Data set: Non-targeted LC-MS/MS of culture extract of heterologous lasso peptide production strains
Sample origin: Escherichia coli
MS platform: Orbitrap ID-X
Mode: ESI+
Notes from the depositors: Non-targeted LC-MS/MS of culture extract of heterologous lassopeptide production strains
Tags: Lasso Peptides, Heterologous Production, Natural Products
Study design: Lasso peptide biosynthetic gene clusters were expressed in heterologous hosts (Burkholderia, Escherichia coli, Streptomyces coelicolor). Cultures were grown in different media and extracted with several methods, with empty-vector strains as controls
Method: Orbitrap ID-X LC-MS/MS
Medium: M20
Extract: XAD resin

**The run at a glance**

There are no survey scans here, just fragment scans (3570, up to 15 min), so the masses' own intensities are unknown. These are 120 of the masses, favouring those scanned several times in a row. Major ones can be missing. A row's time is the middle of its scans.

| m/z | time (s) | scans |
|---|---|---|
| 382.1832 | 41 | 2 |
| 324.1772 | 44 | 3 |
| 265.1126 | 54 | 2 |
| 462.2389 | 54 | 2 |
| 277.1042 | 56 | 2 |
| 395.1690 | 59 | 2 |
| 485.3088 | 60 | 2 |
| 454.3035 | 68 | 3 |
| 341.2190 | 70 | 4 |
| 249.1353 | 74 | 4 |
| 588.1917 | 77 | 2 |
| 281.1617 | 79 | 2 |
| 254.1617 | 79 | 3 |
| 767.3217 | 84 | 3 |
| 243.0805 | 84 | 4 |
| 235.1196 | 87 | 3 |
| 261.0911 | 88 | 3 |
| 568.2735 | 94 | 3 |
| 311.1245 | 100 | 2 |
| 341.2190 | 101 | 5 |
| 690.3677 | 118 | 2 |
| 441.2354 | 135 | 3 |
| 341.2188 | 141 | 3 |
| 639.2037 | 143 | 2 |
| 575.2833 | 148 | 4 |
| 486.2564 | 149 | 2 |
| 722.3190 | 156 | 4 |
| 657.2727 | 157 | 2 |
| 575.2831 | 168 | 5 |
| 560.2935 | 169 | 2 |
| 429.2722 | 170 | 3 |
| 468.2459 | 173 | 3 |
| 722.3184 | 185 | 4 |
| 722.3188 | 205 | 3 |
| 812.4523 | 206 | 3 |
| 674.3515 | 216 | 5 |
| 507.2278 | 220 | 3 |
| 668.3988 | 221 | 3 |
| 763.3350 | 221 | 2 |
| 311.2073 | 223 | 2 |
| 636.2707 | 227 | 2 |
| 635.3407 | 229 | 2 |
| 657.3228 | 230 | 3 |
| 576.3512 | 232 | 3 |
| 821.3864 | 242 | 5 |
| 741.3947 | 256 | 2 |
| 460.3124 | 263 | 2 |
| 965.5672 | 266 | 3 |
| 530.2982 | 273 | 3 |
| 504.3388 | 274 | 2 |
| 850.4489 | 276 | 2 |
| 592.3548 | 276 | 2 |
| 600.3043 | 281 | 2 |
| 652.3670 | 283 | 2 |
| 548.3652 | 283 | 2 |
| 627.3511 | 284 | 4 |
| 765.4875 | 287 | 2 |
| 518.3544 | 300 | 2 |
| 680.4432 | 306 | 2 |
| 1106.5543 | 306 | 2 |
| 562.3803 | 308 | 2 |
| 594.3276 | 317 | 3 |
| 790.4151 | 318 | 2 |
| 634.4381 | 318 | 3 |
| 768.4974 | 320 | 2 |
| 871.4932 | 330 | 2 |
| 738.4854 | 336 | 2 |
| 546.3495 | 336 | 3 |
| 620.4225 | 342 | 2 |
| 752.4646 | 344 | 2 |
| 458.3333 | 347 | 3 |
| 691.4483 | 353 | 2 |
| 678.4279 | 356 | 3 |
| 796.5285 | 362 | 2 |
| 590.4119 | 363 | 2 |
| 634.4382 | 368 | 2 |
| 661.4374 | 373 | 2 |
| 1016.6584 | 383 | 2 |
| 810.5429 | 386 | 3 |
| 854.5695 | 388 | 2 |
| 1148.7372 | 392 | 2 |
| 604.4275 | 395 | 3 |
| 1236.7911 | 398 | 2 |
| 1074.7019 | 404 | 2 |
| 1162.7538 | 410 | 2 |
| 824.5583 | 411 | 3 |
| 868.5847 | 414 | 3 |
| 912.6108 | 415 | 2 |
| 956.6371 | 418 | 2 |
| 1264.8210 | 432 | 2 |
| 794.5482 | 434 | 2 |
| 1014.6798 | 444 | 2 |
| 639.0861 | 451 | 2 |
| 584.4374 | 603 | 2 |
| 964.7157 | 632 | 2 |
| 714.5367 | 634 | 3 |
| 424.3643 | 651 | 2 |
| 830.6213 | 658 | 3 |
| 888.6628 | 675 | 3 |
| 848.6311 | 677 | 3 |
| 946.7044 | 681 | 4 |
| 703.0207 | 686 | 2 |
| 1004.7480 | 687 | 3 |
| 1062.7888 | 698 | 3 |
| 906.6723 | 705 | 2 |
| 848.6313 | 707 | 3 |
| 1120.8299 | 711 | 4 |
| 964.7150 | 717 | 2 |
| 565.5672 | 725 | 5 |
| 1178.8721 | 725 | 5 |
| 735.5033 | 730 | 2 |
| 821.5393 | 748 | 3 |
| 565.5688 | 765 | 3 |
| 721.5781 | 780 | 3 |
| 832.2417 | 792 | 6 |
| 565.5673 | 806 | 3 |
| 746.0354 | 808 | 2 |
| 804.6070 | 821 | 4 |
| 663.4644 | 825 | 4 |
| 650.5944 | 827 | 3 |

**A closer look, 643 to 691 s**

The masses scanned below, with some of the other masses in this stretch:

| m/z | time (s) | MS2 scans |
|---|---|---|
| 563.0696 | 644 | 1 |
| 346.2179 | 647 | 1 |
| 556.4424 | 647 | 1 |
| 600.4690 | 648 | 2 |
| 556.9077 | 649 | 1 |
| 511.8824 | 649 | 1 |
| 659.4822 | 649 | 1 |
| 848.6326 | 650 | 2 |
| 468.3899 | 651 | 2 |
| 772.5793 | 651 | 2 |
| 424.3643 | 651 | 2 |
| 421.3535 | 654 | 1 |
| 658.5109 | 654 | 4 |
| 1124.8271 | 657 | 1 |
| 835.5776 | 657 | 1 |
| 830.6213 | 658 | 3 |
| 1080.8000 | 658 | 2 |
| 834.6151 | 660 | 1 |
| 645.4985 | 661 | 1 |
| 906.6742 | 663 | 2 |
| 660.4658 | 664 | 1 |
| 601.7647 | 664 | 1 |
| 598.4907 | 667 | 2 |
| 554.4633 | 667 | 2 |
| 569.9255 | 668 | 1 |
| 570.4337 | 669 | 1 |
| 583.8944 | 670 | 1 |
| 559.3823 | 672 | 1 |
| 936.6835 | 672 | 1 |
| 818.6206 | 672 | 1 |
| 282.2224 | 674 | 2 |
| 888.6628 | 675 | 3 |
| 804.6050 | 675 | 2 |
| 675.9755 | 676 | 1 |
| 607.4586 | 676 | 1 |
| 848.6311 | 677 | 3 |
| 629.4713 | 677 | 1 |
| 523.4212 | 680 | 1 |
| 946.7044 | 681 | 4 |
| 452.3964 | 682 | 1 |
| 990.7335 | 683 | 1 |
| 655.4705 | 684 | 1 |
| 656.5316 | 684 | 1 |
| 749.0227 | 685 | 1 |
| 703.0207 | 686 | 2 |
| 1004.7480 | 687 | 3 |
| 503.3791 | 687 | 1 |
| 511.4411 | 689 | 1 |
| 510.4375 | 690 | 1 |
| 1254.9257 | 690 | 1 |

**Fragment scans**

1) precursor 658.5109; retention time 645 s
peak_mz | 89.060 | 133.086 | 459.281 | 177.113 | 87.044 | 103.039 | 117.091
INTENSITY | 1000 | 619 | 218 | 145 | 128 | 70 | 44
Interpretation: C33H72NO11+; most likely C33H68O11 as [M+NH4]+. No structure assigned. Class: Organooxygen compounds.
Possible structures for C33H68O11 [M+NH4]+ (probability): C13-Alcohol-10-ethoxylate, CCCCCCCCCCCCCOCCOCCOCCOCCOCCOCCOCCOCCOCCOCCO 23% | CCCCCCCCCCCC(C)OCCOCCOCCOCCOCCOCCOCCOCCOCCOCCO 20% | CC(C)CCCCCCCCCCOCCOCCOCCOCCOCCOCCOCCOCCOCCOCCO 5% | not listed 52%
Fragment ions: 459.281 = C20H43O11+ (loss of C13H29N) | 177.113 = C8H17O4+ | 117.091 = C6H13O2+ | 103.039 = C4H7O3+ | 89.060 = C4H9O2+ | 87.044 = C4H7O2+

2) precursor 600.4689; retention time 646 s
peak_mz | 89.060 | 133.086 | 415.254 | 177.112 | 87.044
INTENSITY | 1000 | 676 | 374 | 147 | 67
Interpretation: Likely Polidocanol, CCCCCCCCCCCCOCCOCCOCCOCCOCCOCCOCCOCCOCCO or a close isomer (C30H62O10, [M+NH4]+). Class: Organooxygen compounds.
Fragment ions: 415.254 = C18H39O10+ (loss of C12H27N) | 177.112 = C8H17O4+ | 89.060 = C4H9O2+ | 87.044 = C4H7O2+

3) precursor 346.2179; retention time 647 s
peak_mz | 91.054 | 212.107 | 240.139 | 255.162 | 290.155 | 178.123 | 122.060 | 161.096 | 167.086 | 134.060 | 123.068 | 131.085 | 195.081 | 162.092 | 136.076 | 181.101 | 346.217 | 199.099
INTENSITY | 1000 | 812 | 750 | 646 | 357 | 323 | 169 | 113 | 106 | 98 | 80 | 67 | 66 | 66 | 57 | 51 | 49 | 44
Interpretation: Neutral losses: C4H8 to 290.155. Candidate ion formulas, none certain: C24H28NO+, score 0.86. Top candidate: [M+H]+ of C24H27NO. If C24H28NO+: fragment formulas: 290.155 C20H20NO+, 240.139 C16H18NO+, 212.107 C14H14NO+, 195.081 C14H11O+, 181.101 C14H13+, 178.123 C11H16NO+, 167.086 C13H11+, 162.092 C10H12NO+, 161.096 C11H13O+, 136.076 C8H10NO+, 134.060 C8H8NO+, 131.085 C10H11+, 122.060 C7H8NO+, 91.054 C7H7+.

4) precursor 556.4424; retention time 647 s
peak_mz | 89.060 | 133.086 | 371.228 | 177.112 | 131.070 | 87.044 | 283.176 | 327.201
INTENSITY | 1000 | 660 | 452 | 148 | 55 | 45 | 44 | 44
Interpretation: Likely Octaethylene glycol monododecyl ether, CCCCCCCCCCCCOCCOCCOCCOCCOCCOCCOCCOCCO or a close isomer (C28H58O9, [M+NH4]+). Class: Organooxygen compounds.
Fragment ions: 371.228 = C16H35O9+ (loss of C12H27N) | 327.201 = C14H31O8+ | 283.176 = C12H27O7+ | 177.112 = C8H17O4+ | 131.070 = C6H11O3+ | 89.060 = C4H9O2+ | 87.044 = C4H7O2+

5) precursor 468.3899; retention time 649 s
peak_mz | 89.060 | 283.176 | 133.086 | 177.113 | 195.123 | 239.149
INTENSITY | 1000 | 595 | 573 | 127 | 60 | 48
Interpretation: C24H54NO7+; most likely C24H50O7 as [M+NH4]+. No structure assigned. Class: Organooxygen compounds.
Possible structures for C24H50O7 [M+NH4]+ (probability): Hexaethylene glycol monododecyl ether, CCCCCCCCCCCCOCCOCCOCCOCCOCCOCCO 38% | CCCCCCCCCCC(C)OCCOCCOCCOCCOCCOCCO (in silico) 5% | not listed 57%
Fragment ions: 283.176 = C12H27O7+ (loss of C12H27N) | 239.149 = C10H23O6+ | 195.123 = C8H19O5+

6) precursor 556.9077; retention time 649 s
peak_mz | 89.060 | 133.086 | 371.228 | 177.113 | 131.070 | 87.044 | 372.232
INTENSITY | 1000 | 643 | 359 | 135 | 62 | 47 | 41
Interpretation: Small ions: 131.070 C6H11O3+, 89.060 C4H9O2+. Often a marker: 89.060 (polyethylene glycol unit); isomers are possible.

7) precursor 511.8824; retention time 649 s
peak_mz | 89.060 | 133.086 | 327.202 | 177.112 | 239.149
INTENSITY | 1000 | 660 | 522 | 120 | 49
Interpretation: Small ions: 89.060 C4H9O2+. Often a marker: 89.060 (polyethylene glycol unit); isomers are possible.

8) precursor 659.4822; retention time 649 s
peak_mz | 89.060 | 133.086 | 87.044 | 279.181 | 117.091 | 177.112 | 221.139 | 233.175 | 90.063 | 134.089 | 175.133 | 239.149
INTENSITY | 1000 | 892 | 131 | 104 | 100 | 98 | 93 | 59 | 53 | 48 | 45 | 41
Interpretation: Small ions: 117.091 C6H13O2+, 89.060 C4H9O2+, 87.044 C4H7O2+. Often a marker: 89.060 (polyethylene glycol unit); isomers are possible.

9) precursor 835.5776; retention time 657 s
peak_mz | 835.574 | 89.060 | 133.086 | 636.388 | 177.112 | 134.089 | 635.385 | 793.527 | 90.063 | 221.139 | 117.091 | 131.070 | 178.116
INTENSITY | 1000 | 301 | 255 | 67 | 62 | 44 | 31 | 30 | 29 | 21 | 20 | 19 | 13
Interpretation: Small ions: 131.070 C6H11O3+, 117.091 C6H13O2+, 89.060 C4H9O2+. Often a marker: 89.060 (polyethylene glycol unit); isomers are possible.

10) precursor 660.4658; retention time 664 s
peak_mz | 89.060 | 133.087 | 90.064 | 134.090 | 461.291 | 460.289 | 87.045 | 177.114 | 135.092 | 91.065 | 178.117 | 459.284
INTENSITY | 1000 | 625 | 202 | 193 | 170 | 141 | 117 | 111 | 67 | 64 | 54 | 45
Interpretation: Small ions: 89.060 C4H9O2+, 87.045 C4H7O2+. Often a marker: 89.060 (polyethylene glycol unit); isomers are possible.

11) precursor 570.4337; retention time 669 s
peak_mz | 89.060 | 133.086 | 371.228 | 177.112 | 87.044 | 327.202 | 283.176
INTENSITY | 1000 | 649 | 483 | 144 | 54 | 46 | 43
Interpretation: Small ions: 89.060 C4H9O2+, 87.044 C4H7O2+. Often a marker: 89.060 (polyethylene glycol unit); isomers are possible.

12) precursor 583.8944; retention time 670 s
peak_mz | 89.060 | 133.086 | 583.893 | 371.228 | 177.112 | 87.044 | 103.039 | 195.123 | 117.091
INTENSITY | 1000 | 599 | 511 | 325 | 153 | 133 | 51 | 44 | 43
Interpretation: Small ions: 103.039 C4H7O3+, 89.060 C4H9O2+, 87.044 C4H7O2+. Often a marker: 89.060 (polyethylene glycol unit); isomers are possible.

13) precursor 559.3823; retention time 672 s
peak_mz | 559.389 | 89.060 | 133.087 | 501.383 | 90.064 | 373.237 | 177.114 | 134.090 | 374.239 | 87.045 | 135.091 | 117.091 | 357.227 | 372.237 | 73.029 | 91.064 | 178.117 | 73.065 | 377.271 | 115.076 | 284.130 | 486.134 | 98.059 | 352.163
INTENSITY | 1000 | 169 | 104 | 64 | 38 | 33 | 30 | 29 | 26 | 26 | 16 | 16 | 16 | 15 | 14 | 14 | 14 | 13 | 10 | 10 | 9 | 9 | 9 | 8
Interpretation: Small ions: 135.091 C8H11N2+, 117.091 C6H13O2+, 115.076 C6H11O2+, 89.060 C4H9O2+, 87.045 C4H7O2+, 73.065 C4H9O+, 73.029 C3H5O2+. Often a marker: 89.060 (polyethylene glycol unit); isomers are possible.

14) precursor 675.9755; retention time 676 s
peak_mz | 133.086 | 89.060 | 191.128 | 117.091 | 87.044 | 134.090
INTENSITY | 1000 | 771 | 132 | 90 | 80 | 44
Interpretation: Small ions: 117.091 C6H13O2+, 89.060 C4H9O2+, 87.044 C4H7O2+. Often a marker: 89.060 (polyethylene glycol unit); isomers are possible.

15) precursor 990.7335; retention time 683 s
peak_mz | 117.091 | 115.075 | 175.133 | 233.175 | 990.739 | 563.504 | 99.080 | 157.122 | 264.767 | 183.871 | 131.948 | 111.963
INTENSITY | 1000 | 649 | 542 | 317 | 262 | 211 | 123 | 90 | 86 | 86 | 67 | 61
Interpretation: Small ions: 157.122 C9H17O2+, 117.091 C6H13O2+, 115.075 C6H11O2+, 99.080 C6H11O+.

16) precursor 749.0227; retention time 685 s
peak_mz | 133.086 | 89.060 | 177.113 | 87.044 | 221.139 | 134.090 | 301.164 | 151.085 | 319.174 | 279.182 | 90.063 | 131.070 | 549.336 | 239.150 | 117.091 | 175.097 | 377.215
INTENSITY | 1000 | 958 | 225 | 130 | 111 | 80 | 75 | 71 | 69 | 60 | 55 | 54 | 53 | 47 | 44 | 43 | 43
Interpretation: Small ions: 131.070 C6H11O3+, 89.060 C4H9O2+, 87.044 C4H7O2+. Often a marker: 89.060 (polyethylene glycol unit); isomers are possible.

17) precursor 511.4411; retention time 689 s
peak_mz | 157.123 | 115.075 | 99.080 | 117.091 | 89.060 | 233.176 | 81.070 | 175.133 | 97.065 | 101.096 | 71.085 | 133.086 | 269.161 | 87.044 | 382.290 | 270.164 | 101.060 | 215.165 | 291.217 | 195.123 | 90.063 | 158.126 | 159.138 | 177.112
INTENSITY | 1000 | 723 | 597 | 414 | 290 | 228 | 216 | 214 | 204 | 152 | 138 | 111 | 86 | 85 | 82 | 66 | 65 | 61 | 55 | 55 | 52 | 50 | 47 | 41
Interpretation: Small ions: 157.123 C9H17O2+, 117.091 C6H13O2+, 115.075 C6H11O2+, 101.096 C6H13O+, 101.060 C5H9O2+, 99.080 C6H11O+, 97.065 C6H9O+, 89.060 C4H9O2+, 87.044 C4H7O2+, 81.070 C6H9+, 71.085 C5H11+. Often a marker: 89.060 (polyethylene glycol unit); isomers are possible.

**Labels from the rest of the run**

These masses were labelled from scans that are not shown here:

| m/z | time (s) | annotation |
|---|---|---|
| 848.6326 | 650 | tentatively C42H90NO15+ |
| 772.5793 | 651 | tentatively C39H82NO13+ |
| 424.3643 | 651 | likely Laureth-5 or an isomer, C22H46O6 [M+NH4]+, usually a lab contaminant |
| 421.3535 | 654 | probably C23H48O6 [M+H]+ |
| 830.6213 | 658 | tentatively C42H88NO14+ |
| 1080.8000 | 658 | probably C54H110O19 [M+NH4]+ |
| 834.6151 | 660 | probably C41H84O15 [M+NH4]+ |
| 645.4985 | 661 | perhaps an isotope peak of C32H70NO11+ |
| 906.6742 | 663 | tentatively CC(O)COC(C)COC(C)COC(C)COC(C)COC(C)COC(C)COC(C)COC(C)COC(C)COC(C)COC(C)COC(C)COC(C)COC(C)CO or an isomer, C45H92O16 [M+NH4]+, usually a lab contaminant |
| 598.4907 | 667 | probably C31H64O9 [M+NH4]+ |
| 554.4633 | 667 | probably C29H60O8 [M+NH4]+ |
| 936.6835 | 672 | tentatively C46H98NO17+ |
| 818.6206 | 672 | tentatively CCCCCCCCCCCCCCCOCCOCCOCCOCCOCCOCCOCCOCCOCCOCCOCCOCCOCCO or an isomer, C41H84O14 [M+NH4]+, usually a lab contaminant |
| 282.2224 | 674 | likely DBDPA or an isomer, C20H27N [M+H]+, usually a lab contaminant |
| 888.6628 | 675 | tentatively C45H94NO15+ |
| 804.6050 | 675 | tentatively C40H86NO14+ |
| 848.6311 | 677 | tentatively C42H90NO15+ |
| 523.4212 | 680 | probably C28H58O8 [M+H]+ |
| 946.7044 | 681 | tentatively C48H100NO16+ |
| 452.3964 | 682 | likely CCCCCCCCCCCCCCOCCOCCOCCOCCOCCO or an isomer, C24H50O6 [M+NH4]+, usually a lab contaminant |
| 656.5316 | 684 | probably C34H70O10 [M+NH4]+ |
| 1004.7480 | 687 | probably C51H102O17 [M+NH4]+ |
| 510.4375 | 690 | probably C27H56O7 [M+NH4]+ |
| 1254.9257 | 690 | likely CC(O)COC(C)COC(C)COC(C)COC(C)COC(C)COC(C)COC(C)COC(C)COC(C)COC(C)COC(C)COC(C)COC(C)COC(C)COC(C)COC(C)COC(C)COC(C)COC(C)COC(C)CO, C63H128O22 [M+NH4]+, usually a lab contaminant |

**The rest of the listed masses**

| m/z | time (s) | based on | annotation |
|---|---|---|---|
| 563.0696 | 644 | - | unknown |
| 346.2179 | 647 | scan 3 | unknown |
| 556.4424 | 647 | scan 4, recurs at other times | likely Octaethylene glycol monododecyl ether or an isomer, C28H58O9 [M+NH4]+, usually a lab contaminant (perhaps background, or a peak's tail) |
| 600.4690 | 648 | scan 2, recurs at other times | likely Polidocanol or an isomer, C30H62O10 [M+NH4]+, usually a lab contaminant (perhaps background, or a peak's tail) |
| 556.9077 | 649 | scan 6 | unknown |
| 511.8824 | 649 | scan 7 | unknown |
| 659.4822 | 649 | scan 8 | unknown |
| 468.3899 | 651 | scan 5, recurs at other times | probably C24H50O7 [M+NH4]+ (perhaps background, or a peak's tail) |
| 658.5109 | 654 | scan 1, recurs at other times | probably C33H68O11 [M+NH4]+ (perhaps background, or a peak's tail) |
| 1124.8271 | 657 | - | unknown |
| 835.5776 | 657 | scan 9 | unknown |
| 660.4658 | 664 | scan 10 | unknown |
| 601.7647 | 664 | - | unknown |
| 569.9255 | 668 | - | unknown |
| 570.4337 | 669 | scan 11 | unknown |
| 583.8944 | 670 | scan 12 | unknown |
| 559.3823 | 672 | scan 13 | unknown |
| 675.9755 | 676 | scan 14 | unknown |
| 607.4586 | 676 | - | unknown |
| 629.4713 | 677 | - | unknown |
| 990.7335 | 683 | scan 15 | unknown |
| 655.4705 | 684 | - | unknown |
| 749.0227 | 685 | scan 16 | unknown |
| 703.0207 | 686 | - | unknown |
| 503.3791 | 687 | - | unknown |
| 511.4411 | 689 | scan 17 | unknown |